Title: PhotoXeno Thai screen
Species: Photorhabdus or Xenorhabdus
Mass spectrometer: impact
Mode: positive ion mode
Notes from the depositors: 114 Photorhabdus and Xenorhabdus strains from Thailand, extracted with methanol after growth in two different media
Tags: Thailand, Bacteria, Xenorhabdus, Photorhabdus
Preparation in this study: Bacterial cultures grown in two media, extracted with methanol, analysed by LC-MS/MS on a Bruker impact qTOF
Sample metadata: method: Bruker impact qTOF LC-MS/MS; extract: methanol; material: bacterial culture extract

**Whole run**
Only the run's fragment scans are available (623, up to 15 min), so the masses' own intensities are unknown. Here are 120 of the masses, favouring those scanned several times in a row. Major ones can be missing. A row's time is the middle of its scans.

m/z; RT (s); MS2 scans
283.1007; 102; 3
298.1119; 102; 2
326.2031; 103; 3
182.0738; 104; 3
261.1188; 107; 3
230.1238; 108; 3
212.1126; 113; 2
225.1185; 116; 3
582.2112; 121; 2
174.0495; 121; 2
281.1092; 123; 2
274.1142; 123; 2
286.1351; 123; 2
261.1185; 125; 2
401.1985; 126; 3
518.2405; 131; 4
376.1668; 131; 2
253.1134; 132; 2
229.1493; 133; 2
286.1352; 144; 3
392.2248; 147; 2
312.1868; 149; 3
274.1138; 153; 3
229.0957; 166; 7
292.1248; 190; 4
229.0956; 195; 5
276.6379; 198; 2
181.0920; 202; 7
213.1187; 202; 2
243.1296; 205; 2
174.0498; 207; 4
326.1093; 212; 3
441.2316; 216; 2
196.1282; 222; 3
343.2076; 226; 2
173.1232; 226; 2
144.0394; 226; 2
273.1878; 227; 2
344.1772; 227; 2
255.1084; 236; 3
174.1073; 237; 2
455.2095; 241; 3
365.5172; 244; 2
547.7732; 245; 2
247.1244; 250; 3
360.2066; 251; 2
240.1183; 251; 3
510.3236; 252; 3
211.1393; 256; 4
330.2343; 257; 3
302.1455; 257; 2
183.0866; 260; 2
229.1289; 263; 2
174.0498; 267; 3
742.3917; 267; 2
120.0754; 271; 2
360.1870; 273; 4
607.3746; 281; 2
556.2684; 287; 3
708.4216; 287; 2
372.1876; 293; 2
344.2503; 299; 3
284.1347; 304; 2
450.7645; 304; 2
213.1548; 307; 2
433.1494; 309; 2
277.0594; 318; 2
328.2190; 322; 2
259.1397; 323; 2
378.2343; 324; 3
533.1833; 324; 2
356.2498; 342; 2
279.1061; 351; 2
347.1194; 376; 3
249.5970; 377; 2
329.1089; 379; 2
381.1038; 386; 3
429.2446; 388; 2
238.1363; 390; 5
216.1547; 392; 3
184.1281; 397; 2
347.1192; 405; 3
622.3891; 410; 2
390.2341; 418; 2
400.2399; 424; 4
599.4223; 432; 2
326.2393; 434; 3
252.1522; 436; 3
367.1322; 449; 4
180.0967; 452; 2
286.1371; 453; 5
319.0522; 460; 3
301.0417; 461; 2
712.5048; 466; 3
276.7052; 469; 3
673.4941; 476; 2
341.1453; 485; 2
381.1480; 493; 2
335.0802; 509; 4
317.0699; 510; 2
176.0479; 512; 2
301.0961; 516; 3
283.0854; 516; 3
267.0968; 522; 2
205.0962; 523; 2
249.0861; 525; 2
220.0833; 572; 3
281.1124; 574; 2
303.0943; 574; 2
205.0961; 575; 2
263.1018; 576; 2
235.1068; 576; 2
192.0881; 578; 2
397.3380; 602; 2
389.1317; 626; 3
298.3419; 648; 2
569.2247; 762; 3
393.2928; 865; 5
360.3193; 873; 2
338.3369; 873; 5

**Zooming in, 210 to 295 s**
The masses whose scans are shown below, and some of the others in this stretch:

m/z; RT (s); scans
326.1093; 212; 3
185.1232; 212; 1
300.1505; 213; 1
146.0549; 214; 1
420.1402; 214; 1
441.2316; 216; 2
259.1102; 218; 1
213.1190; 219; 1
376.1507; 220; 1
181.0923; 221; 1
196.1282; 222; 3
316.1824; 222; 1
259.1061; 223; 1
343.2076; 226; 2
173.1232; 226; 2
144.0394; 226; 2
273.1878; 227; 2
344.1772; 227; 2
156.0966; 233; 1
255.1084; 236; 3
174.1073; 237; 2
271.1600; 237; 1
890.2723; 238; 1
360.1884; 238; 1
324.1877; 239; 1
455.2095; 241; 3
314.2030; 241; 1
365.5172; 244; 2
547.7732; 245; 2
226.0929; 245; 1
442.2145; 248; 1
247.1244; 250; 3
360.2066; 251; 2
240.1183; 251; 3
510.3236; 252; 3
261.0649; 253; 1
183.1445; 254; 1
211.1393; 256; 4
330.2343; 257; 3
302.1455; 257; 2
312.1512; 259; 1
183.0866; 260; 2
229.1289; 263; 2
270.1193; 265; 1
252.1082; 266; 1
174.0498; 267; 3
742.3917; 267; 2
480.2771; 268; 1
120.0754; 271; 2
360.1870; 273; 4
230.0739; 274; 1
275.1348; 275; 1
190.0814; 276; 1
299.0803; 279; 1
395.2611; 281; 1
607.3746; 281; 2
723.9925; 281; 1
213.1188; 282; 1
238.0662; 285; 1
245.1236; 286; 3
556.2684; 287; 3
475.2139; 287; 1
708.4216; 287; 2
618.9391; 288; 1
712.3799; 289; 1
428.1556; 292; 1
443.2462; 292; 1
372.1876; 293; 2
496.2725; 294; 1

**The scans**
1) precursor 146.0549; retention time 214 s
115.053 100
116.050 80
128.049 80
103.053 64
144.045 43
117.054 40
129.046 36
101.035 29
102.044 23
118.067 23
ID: Not annotated.

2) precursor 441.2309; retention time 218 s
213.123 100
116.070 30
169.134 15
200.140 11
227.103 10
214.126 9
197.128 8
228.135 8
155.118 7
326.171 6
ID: Fragment formulas: 213.123 C10H17N2O3+, 169.134 C9H17N2O+, 116.070 C5H10NO2+. Ion C20H33N4O7+, likely [M+H]+ of C20H32N4O7; structure open.

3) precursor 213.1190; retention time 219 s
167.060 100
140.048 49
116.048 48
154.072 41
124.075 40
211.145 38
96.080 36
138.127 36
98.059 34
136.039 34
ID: Not annotated.

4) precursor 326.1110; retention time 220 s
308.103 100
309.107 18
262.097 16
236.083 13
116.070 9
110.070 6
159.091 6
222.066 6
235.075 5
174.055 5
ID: Reads as metal adduct ion.

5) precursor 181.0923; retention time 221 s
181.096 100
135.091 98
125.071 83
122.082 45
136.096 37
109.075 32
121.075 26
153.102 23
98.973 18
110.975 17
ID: Unassigned.

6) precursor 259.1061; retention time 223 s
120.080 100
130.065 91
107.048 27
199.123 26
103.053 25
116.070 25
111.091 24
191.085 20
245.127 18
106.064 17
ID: The ion is C14H15N2O3+. A better scan would help confirm this.

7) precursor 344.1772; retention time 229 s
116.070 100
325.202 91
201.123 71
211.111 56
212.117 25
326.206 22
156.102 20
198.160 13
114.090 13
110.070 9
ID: Ion C15H26N3O6+, likely [M+H]+ of C15H25N3O6; structure open. A better scan would help confirm this.
Ranked candidates for C15H25N3O6 [M+H]+: Asp-Ile-Pro, CCC(C)C(NC(=O)C(N)CC(=O)O)C(=O)N1CCCC1C(=O)O 0.41; Asp-Leu-Pro, CC(C)CC(NC(=O)C(N)CC(=O)O)C(=O)N1CCCC1C(=O)O 0.03; other 0.56

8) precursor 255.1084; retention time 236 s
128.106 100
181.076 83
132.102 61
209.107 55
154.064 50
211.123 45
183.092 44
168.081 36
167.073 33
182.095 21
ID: Likely calcium adduct ion: CaC12H23OS+.

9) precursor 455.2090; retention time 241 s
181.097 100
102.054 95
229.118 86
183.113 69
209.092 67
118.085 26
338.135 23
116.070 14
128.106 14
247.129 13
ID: Assigned ions: 181.097 C9H13N2O2+, 102.054 C4H8NO2+. The ion is C20H31N4O8+.

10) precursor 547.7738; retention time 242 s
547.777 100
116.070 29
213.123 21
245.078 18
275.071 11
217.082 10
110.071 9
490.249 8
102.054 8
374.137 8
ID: Small ions: 116.070 C5H10NO2+, 102.054 C4H8NO2+.

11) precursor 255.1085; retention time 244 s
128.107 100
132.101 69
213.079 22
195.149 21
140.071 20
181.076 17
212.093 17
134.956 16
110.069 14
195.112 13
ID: Best ion formula, uncertain: C15H15N2O2+. A better scan would help confirm this.

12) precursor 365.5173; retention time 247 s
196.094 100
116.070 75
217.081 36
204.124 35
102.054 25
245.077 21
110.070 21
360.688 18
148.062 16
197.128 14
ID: Small ions: 116.070 C5H10NO2+, 102.054 C4H8NO2+.

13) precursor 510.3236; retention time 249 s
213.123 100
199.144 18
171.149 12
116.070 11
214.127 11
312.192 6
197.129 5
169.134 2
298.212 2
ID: Assigned ions: 312.192 C15H26N3O4+, 213.123 C10H17N2O3+, 199.144 C10H19N2O2+, 171.149 C9H19N2O+, 116.070 C5H10NO2+. Likely CC(C)C(N)C(=O)NC(C(=O)NC(C(=O)N1CCCC1C(=O)N1CCCC1C(=O)O)C(C)C)C(C)C or a close isomer (C25H43N5O6, [M+H]+). Likely class: Polypeptides.

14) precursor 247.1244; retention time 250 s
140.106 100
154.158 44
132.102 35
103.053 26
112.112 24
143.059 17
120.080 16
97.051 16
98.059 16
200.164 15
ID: Small ions: 112.112 C7H14N+.

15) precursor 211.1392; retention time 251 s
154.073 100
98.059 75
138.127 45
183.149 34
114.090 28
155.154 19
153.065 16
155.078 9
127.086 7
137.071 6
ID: Small ions: 155.154 C9H19N2+, 138.127 C9H16N+.

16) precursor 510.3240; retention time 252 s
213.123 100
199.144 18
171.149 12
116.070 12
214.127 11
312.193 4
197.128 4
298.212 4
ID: Assigned product ions: 312.193 C15H26N3O4+, 213.123 C10H17N2O3+, 199.144 C10H19N2O2+, 171.149 C9H19N2O+, 116.070 C5H10NO2+. Likely CC(C)C(N)C(=O)NC(C(=O)NC(C(=O)N1CCCC1C(=O)N1CCCC1C(=O)O)C(C)C)C(C)C or a close isomer (C25H43N5O6, [M+H]+).

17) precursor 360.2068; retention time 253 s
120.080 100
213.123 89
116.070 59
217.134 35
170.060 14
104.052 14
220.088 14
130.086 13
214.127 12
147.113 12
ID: Small ions: 116.070 C5H10NO2+.

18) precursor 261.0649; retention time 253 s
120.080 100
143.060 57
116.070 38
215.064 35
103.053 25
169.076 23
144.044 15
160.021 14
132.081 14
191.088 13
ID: Candidate ion formulas, none certain: C13H13N2O2S+, score 0.08. Small ions: 116.070 C5H10NO2+.

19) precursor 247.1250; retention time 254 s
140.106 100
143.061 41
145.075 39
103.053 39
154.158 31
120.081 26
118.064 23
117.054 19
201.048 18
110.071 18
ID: Candidate ion formulas, none certain: C10H19N2O5+, score 0.09.

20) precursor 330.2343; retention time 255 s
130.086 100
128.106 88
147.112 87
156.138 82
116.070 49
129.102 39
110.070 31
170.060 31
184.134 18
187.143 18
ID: Best ion formula, uncertain: C16H32N3O4+.

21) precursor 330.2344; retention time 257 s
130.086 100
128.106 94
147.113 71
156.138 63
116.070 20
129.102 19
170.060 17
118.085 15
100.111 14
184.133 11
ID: Best ion formula, uncertain: C16H32N3O4+.

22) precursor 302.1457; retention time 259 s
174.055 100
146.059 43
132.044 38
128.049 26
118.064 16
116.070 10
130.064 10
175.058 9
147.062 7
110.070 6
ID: [M+H]+ of C16H19N3O3; a weak lead is trp-pro, NC(Cc1c[nH]c2ccccc12)C(=O)N1CCCC1C(=O)O or something close to it. A better scan would help confirm this.
Ranked candidates for C16H19N3O3 [M+H]+: trp-pro, NC(Cc1c[nH]c2ccccc12)C(=O)N1CCCC1C(=O)O 0.45; other 0.55

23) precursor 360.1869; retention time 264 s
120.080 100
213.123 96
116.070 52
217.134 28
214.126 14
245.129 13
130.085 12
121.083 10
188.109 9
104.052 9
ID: Assigned product ions: 245.129 C14H17N2O2+, 217.134 C13H17N2O+, 213.123 C10H17N2O3+, 130.085 C6H12NO2+, 116.070 C5H10NO2+. Likely Phe-Pro-Pro, NC(Cc1ccccc1)C(=O)N1CCCC1C(=O)N1CCCC1C(=O)O or a close isomer (C19H25N3O4, [M+H]+).

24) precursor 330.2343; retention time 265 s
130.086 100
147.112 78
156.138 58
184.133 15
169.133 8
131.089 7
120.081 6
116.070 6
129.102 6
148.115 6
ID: Assigned ions: 147.112 C6H15N2O2+, 130.086 C6H12NO2+. Best ion formula, uncertain: C16H32N3O4+.

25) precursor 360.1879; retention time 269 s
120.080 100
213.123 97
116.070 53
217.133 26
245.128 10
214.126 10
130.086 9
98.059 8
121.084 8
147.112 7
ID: Likely Phe-Pro-Pro, NC(Cc1ccccc1)C(=O)N1CCCC1C(=O)N1CCCC1C(=O)O or a close isomer (C19H25N3O4, [M+H]+). Likely class: Polypeptides.

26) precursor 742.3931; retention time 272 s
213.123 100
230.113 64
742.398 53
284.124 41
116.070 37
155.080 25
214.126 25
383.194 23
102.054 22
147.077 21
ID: Ion C33H56N7O12+, likely [M+H]+ of C33H55N7O12; structure open. A better scan would help confirm this.
Ranked candidates for C33H55N7O12 [M+H]+: CCC(C)C(NC(=O)C(CCC(=O)O)NC(=O)CNC(=O)C1CCCN1C(=O)C(N)C(C)C)C(=O)NC(C(=O)NC(CCC(=O)O)C(=O)O)C(C)C 0.44; other 0.56

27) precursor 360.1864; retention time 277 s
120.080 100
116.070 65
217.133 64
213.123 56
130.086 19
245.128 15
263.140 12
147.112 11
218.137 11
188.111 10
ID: Assigned ions: 217.133 C13H17N2O+, 213.123 C10H17N2O3+, 130.086 C6H12NO2+, 116.070 C5H10NO2+. Likely Phe-Pro-Pro, NC(Cc1ccccc1)C(=O)N1CCCC1C(=O)N1CCCC1C(=O)O or a close isomer (C19H25N3O4, [M+H]+).

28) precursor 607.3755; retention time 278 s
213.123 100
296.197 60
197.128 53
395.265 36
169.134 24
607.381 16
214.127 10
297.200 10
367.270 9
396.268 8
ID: Assigned product ions: 213.123 C10H17N2O3+, 197.128 C10H17N2O2+, 169.134 C9H17N2O+. [M+H]+ of C30H50N6O7; a weak lead is CC(C)C(NC(=O)C1CCCN1)C(=O)NC(C(=O)NC(C(=O)N1CCCC1C(=O)N1CCCC1C(=O)O)C(C)C)C(C)C or something close to it.

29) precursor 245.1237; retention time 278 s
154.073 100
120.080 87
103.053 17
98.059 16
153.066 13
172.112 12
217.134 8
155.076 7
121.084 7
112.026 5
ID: Assigned ions: 172.112 C12H14N+, 153.066 C7H9N2O2+, 103.053 C8H7+, 98.059 C5H8NO+. Likely cyclo(L-Phe-D-Pro), O=C1NC(Cc2ccccc2)C(=O)N2CCCC12 or a close isomer (C14H16N2O2, [M+H]+). Likely class: Carboxylic acids and derivatives.

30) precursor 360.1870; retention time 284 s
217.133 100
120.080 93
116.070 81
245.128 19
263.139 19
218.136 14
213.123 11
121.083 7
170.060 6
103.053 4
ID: Peaks explained: 263.139 C14H19N2O3+, 245.128 C14H17N2O2+, 217.133 C13H17N2O+, 116.070 C5H10NO2+. [M+H]+ of C19H25N3O4; a weak lead is Pro-Phe-Pro, O=C(NC(Cc1ccccc1)C(=O)N1CCCC1C(=O)O)C1CCCN1 or something close to it.

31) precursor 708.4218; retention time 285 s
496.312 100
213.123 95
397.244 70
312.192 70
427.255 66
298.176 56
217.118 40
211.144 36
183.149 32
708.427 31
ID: Fragments: 213.123 C10H17N2O3+, 211.144 C11H19N2O2+, 183.149 C10H19N2O+. Likely CC(C)C(NC(=O)C(NC(=O)C1CCCN1C(=O)C(N)C(C)O)C(C)C)C(=O)NC(C(=O)N1CCCC1C(=O)N1CCCC1C(=O)O)C(C)C or a close isomer (C34H57N7O9, [M+H]+).

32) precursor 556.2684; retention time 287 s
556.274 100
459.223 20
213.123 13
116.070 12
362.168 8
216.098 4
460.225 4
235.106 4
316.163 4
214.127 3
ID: Ion C26H39N5NaO7+, likely [M+Na]+ of C26H39N5O7; structure open.

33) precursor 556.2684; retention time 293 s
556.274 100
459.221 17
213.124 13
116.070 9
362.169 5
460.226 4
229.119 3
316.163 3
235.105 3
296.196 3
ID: Ion C26H39N5NaO7+, likely [M+Na]+ of C26H39N5O7; structure open.

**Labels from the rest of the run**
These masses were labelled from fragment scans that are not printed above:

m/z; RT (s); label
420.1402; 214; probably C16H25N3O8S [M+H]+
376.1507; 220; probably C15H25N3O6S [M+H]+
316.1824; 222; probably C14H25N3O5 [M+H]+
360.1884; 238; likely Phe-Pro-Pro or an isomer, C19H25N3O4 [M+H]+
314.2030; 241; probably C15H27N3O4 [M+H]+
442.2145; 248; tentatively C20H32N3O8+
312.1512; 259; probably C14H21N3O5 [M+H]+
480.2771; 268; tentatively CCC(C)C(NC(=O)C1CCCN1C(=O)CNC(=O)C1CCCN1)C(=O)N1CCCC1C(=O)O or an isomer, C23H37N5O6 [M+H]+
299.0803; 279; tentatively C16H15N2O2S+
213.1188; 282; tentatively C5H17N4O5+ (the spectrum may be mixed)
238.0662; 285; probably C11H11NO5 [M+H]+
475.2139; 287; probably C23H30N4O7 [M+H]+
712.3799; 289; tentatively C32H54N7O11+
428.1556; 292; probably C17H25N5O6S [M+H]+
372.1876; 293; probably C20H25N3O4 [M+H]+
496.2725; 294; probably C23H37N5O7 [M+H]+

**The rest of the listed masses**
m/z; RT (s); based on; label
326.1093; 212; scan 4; probably a metal adduct ion
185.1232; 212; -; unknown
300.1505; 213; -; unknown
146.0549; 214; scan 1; unknown
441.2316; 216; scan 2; probably C20H32N4O7 [M+H]+
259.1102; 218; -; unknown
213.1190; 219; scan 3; unknown
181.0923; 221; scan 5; unknown
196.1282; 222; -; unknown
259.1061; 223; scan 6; probably C14H15N2O3+
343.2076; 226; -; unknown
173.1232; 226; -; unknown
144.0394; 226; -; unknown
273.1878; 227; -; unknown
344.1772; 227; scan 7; probably C15H25N3O6 [M+H]+
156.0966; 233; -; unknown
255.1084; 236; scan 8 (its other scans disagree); probably a calcium adduct ion
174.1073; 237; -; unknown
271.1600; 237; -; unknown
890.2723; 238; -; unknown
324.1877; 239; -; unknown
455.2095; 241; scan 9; C20H31N4O8+
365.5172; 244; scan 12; unknown
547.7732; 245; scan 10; unknown
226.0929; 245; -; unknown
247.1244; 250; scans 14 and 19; unknown
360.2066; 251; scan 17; unknown
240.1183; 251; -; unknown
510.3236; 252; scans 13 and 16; likely CC(C)C(N)C(=O)NC(C(=O)NC(C(=O)N1CCCC1C(=O)N1CCCC1C(=O)O)C(C)C)C(C)C or an isomer, C25H43N5O6 [M+H]+
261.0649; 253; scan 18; unknown
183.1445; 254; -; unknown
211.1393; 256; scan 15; unknown
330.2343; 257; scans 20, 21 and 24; tentatively C16H32N3O4+
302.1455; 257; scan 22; tentatively trp-pro or an isomer, C16H19N3O3 [M+H]+
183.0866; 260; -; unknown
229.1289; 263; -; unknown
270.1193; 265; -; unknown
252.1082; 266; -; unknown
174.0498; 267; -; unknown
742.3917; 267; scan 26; probably C33H55N7O12 [M+H]+
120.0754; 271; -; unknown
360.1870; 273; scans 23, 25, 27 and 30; likely Phe-Pro-Pro or an isomer, C19H25N3O4 [M+H]+
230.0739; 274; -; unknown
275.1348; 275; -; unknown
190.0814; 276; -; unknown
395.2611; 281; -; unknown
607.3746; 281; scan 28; tentatively CC(C)C(NC(=O)C1CCCN1)C(=O)NC(C(=O)NC(C(=O)N1CCCC1C(=O)N1CCCC1C(=O)O)C(C)C)C(C)C or an isomer, C30H50N6O7 [M+H]+
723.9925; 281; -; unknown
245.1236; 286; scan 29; likely cyclo(L-Phe-D-Pro) or an isomer, C14H16N2O2 [M+H]+
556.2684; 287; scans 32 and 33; probably C26H39N5O7 [M+Na]+
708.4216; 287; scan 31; likely CC(C)C(NC(=O)C(NC(=O)C1CCCN1C(=O)C(N)C(C)O)C(C)C)C(=O)NC(C(=O)N1CCCC1C(=O)N1CCCC1C(=O)O)C(C)C or an isomer, C34H57N7O9 [M+H]+
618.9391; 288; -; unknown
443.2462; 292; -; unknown